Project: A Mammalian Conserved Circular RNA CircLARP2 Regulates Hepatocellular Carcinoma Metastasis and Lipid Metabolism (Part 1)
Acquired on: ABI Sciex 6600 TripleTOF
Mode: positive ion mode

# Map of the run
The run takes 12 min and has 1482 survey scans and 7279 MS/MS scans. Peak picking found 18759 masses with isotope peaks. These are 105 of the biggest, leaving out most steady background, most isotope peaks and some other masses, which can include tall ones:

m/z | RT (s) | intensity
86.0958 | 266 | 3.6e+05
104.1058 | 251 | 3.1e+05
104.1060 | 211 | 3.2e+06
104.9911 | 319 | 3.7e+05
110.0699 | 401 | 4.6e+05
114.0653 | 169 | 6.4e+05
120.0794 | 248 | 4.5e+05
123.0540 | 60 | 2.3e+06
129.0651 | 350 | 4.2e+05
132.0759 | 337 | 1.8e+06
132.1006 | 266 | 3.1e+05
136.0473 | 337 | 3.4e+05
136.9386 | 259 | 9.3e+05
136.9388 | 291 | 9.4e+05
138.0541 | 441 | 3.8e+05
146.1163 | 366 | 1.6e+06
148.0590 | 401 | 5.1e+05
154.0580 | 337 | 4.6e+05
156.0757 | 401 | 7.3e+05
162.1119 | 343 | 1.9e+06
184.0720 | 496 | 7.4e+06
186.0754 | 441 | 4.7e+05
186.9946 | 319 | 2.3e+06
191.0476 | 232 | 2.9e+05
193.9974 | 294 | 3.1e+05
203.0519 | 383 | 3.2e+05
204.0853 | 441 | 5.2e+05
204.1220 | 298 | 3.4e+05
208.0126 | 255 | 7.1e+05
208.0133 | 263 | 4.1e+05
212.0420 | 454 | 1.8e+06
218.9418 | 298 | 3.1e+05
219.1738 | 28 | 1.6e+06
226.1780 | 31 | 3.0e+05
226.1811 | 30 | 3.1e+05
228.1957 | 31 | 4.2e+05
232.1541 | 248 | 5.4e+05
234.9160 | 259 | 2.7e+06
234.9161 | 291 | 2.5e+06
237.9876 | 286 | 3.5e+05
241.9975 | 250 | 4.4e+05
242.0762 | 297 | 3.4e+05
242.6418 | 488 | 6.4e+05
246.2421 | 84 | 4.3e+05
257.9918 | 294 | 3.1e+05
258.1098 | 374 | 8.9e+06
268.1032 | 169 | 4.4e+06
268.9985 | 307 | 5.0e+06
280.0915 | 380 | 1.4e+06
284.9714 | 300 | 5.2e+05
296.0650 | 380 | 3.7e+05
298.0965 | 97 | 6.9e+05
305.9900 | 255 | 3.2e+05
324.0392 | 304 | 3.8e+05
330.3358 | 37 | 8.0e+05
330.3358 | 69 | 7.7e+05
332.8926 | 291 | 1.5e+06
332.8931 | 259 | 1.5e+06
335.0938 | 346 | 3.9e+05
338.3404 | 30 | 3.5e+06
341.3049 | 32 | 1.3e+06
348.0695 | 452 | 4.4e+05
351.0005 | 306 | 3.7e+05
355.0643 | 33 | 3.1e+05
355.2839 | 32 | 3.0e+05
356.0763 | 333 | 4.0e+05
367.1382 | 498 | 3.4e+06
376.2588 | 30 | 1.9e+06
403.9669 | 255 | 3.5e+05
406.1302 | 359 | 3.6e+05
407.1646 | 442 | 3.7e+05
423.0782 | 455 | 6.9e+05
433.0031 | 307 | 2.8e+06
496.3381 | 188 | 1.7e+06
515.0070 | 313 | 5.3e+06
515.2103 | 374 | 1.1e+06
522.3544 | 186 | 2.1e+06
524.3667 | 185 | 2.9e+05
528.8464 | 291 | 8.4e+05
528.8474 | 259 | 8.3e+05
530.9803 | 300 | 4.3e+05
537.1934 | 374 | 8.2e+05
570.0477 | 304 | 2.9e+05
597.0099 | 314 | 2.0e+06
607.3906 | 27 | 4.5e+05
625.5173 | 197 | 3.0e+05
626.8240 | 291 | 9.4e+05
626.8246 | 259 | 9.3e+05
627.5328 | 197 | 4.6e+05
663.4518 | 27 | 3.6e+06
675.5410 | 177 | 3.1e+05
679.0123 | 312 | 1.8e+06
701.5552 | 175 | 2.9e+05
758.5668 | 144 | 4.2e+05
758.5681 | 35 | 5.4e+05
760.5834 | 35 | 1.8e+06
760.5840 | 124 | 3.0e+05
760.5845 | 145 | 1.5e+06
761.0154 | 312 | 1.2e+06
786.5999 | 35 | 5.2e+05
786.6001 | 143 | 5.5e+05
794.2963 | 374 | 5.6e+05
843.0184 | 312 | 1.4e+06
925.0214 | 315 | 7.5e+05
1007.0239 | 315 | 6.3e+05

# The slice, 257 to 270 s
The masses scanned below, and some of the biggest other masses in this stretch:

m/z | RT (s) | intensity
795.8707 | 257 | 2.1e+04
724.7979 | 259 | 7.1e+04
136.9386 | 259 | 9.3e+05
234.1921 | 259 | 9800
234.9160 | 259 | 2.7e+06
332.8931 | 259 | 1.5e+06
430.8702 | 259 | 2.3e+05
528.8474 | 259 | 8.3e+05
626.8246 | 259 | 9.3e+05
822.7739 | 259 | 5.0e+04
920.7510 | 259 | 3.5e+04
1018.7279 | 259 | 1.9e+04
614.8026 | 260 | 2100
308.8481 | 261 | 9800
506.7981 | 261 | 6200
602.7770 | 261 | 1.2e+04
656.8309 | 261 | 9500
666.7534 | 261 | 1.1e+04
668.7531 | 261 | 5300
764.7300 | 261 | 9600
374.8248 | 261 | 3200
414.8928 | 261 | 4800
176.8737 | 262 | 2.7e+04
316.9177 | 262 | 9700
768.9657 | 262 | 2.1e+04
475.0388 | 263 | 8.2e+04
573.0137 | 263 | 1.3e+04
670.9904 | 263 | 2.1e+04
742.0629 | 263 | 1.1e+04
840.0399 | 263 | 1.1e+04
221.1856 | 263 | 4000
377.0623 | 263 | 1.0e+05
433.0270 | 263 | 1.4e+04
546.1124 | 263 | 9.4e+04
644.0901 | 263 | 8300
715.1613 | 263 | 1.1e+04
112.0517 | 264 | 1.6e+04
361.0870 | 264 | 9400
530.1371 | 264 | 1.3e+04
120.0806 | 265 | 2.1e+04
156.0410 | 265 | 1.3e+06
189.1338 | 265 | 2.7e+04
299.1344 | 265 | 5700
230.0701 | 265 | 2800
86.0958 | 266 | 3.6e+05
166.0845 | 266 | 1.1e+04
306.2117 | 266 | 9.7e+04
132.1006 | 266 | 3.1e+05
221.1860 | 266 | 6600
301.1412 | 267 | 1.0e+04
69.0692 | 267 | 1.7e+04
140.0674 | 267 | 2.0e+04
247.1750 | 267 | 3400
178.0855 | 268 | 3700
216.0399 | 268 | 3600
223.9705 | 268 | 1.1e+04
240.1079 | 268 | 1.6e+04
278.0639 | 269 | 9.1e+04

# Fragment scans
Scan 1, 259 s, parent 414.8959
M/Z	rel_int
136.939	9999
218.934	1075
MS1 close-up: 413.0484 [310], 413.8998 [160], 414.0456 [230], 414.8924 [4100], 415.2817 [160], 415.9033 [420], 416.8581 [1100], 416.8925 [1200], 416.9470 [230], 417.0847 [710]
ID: Likely inorganic or metal-containing ion. Estimated probability 0.65.

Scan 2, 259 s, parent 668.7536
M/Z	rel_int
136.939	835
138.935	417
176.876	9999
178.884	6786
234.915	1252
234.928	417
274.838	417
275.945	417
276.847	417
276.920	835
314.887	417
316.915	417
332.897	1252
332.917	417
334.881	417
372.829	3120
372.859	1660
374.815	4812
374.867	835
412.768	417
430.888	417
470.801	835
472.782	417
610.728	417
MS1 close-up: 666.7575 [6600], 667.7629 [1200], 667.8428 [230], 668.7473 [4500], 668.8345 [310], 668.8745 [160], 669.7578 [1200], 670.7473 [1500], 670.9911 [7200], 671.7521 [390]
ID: Likely inorganic or metal-containing ion. Estimated probability 0.65.

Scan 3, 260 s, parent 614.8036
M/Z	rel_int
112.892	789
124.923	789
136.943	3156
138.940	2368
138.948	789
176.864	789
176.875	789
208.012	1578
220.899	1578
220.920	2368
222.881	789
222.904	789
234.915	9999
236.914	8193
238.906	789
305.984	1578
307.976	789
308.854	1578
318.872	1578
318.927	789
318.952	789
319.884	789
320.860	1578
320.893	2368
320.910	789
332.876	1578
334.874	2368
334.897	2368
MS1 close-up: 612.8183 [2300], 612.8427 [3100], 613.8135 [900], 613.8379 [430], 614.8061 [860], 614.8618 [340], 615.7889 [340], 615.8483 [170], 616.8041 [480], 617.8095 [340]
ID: Likely inorganic or metal-containing ion. Estimated probability 0.65.

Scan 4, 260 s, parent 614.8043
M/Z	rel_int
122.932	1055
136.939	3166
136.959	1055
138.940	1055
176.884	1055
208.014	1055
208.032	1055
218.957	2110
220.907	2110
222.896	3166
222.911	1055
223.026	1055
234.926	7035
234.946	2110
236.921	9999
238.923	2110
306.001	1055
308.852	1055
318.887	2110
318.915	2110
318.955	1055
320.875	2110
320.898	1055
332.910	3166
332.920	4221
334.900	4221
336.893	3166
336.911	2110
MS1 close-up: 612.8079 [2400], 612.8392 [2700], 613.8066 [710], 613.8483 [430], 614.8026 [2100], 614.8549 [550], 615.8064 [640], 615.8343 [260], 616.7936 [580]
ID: Likely inorganic or metal-containing ion. Estimated probability 0.65.

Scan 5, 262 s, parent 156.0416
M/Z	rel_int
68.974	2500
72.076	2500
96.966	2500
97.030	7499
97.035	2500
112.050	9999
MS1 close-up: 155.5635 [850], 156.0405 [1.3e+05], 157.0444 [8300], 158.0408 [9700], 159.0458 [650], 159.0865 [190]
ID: Composition C5H6N3O3+; not identified further. A better scan would help confirm this.

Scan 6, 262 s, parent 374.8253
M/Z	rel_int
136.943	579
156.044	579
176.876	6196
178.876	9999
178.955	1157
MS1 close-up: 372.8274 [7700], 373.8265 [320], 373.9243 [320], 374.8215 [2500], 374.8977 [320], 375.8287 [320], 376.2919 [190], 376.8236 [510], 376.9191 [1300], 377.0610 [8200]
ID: Likely inorganic or metal-containing ion. Estimated probability 0.65.

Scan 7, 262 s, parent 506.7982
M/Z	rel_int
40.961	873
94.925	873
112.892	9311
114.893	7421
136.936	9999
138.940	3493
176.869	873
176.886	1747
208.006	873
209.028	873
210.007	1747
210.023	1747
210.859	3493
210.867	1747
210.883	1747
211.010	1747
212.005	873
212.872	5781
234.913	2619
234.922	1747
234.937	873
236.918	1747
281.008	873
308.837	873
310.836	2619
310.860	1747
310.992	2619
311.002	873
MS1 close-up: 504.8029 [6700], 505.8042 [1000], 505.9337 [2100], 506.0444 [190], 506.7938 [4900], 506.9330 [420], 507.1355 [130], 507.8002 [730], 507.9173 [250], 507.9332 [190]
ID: Likely inorganic or metal-containing ion. Estimated probability 0.65.

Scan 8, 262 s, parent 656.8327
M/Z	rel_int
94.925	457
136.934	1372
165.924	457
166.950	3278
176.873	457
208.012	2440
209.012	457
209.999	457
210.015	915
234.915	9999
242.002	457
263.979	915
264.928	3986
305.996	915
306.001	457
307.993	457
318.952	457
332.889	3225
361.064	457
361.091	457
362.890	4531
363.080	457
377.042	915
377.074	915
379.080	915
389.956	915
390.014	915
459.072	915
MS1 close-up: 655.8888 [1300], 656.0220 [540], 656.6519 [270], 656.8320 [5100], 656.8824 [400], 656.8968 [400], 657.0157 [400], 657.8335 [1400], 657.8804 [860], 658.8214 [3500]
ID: Likely inorganic or metal-containing ion. A better scan would help confirm this. Estimated probability 0.78.

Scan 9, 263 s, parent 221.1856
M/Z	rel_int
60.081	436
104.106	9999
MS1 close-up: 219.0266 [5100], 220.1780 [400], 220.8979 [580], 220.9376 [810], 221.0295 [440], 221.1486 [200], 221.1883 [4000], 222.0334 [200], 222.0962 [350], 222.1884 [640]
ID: Formula candidates: C10H25N2O3+, score 0.54. Assuming C10H25N2O3+: fragment formulas: 104.106 C5H14NO+, 60.081 C3H10N+.

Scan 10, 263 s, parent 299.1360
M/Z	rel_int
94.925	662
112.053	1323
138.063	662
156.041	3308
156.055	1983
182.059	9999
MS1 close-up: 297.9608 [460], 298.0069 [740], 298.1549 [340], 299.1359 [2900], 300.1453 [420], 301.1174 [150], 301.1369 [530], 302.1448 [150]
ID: Formula candidates: C10H24N2O6P+, score 0.11.

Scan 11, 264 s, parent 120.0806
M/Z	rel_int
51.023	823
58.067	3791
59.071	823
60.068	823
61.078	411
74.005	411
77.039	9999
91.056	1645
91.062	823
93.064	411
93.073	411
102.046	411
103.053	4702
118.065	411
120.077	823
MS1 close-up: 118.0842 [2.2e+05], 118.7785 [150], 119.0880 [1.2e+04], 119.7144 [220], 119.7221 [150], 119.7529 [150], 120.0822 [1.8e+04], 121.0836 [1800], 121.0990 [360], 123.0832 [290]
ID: Composition C8H10N+; not identified further. A better scan would help confirm this. Estimated probability 0.90.

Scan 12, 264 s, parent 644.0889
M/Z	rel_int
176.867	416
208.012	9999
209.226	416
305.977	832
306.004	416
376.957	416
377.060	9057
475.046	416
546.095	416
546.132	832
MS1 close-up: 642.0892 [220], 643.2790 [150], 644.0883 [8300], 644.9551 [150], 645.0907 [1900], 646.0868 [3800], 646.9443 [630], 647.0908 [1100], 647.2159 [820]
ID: Formula candidates: C23H29NNaO15P2+, score 0.19; C19H33ClNO17P2+, score 0.11.

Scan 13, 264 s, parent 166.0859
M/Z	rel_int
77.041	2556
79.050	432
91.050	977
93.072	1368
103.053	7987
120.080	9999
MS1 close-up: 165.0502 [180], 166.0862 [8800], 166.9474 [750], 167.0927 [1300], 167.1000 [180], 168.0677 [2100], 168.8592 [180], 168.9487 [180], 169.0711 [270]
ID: Ion formula probably C9H12NO2+. The call may need more than this one scan. Estimated probability 0.63.
Possible structures for C9H11NO2 [M+H]+ (probability): Phenylalanine, NC(Cc1ccccc1)C(=O)O (43%); 2-amino-2-cyclohepta-2,4,6-trien-1-ylacetic acid, NC(C(=O)O)C1C=CC=CC=C1 (3%); none of these (54%)

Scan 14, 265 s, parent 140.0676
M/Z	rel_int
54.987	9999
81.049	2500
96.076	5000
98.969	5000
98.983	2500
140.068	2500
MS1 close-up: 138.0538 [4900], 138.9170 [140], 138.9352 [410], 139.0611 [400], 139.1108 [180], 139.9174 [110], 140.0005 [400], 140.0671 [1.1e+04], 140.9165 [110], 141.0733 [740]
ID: Composition C5H11NNaO2+; not identified further. Possibly formed in the source. Some main peaks are unassigned, so the spectrum may be mixed.

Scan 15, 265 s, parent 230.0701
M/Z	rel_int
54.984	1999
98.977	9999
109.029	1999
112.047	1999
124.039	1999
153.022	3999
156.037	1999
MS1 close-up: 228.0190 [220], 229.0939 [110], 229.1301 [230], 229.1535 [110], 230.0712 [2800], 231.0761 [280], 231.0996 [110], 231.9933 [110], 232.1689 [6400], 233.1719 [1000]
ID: Unassigned.

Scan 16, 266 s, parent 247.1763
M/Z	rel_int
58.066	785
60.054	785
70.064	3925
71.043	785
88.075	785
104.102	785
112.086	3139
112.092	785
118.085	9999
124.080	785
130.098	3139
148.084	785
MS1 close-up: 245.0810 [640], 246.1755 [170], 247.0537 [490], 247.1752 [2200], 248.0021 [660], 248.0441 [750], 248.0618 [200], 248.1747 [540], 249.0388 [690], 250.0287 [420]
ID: By mass alone: 118.085 C5H12NO2+, 88.075 C4H10NO+, 58.066 C3H8N+.

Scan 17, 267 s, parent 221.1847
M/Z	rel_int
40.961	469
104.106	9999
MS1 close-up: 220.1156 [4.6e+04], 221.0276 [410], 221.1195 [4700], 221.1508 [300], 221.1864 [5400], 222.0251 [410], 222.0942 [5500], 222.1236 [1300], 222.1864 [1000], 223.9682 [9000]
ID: Formula candidates: C10H25N2O3+, score 0.47. By mass alone: 104.106 C5H14NO+. Often a marker: 104.106 (choline); isomers are possible.

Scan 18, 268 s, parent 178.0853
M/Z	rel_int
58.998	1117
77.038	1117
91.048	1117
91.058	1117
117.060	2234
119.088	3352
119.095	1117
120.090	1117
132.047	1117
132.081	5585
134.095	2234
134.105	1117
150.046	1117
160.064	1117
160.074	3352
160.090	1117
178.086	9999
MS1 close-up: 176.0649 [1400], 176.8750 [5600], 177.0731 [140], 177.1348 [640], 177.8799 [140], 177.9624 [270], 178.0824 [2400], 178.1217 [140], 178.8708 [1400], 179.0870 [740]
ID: Mass differences fit H2O to 160.074, CO2 to 134.095. By mass alone: 132.081 C9H10N+.

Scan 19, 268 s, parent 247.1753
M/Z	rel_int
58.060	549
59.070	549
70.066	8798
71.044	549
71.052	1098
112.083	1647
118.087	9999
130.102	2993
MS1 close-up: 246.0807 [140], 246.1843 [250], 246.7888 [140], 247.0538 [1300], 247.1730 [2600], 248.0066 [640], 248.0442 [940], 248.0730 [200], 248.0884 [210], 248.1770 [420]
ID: By mass alone: 118.087 C5H12NO2+, 70.066 C4H8N+. Often a marker: 70.066 (proline immonium); isomers are possible.

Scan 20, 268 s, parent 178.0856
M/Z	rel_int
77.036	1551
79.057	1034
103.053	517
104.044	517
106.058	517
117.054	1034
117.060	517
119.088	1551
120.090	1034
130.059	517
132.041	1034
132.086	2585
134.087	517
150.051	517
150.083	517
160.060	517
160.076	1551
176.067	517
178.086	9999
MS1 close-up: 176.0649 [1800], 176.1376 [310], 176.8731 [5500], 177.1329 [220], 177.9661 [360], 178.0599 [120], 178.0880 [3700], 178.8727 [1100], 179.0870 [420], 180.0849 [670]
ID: Ion formula probably C10H12NO2+.

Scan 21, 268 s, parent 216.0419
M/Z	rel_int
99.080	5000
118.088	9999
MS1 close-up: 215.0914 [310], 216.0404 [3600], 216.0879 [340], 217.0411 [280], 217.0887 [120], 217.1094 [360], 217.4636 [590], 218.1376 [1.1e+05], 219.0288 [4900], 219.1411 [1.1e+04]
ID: Ion formula probably C10H11KNO2+. Another ion of the same compound would help confirm this. Some main peaks are unassigned, so the spectrum may be mixed.

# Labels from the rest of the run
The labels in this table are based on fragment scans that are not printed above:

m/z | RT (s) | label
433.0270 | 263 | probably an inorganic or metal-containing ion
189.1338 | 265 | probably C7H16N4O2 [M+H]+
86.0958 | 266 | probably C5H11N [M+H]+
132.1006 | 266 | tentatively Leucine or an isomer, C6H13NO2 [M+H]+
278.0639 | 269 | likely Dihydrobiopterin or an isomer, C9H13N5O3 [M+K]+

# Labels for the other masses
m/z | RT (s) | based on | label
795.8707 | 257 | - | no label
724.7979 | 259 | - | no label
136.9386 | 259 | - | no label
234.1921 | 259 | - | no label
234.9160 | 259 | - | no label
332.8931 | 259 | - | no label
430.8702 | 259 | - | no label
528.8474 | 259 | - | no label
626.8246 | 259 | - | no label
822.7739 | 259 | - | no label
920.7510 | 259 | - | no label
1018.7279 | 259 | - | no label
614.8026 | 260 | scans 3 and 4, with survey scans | probably an isotope peak of 612.8013
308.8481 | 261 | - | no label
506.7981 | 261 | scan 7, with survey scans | probably an isotope peak of 504.7995
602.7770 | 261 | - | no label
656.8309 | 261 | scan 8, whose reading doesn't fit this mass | no label
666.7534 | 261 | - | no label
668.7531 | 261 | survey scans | probably an isotope peak of 666.7534
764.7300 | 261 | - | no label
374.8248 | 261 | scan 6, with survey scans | probably an isotope peak of 372.8275
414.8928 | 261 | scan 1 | probably an inorganic or metal-containing ion
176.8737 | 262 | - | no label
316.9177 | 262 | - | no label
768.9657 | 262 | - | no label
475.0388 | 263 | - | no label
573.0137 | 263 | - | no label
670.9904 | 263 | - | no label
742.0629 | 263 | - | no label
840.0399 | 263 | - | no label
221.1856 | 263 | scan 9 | no label
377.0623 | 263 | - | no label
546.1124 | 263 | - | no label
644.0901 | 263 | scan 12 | no label
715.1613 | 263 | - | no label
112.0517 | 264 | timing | probably an in-source fragment of the molecule that gives 156.0410 (C5H6N3O3+)
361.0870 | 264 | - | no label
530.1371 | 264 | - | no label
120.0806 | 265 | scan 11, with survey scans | probably an isotope peak of 118.0855, and not the ion that its scan alone suggests
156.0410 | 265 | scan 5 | probably C5H6N3O3+
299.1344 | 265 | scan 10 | no label
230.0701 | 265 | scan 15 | no label
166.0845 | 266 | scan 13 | tentatively C9H12NO2+
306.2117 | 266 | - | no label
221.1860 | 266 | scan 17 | no label
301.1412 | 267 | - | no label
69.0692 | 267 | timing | probably [M+H-NH3]+ of the molecule that gives 86.0958 (C5H11N)
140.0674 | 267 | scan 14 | probably C5H11NNaO2+ (the spectrum may be mixed)
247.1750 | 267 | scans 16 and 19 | no label
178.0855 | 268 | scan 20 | tentatively C10H12NO2+
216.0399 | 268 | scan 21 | tentatively C10H11KNO2+ (the spectrum may be mixed)
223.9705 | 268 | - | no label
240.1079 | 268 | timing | probably [M+H]+ of the molecule that gives 278.0639 (likely Dihydrobiopterin or an isomer)

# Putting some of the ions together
- At 266 s, 2 masses probably come from one molecule, C5H11N: 86.0958 [M+H]+ and 69.0692 [M+H-NH3]+.
- At 269 s, 2 masses probably come from one molecule, likely Dihydrobiopterin or an isomer (C9H13N5O3): 278.0639 [M+K]+ and 240.1079 [M+H]+.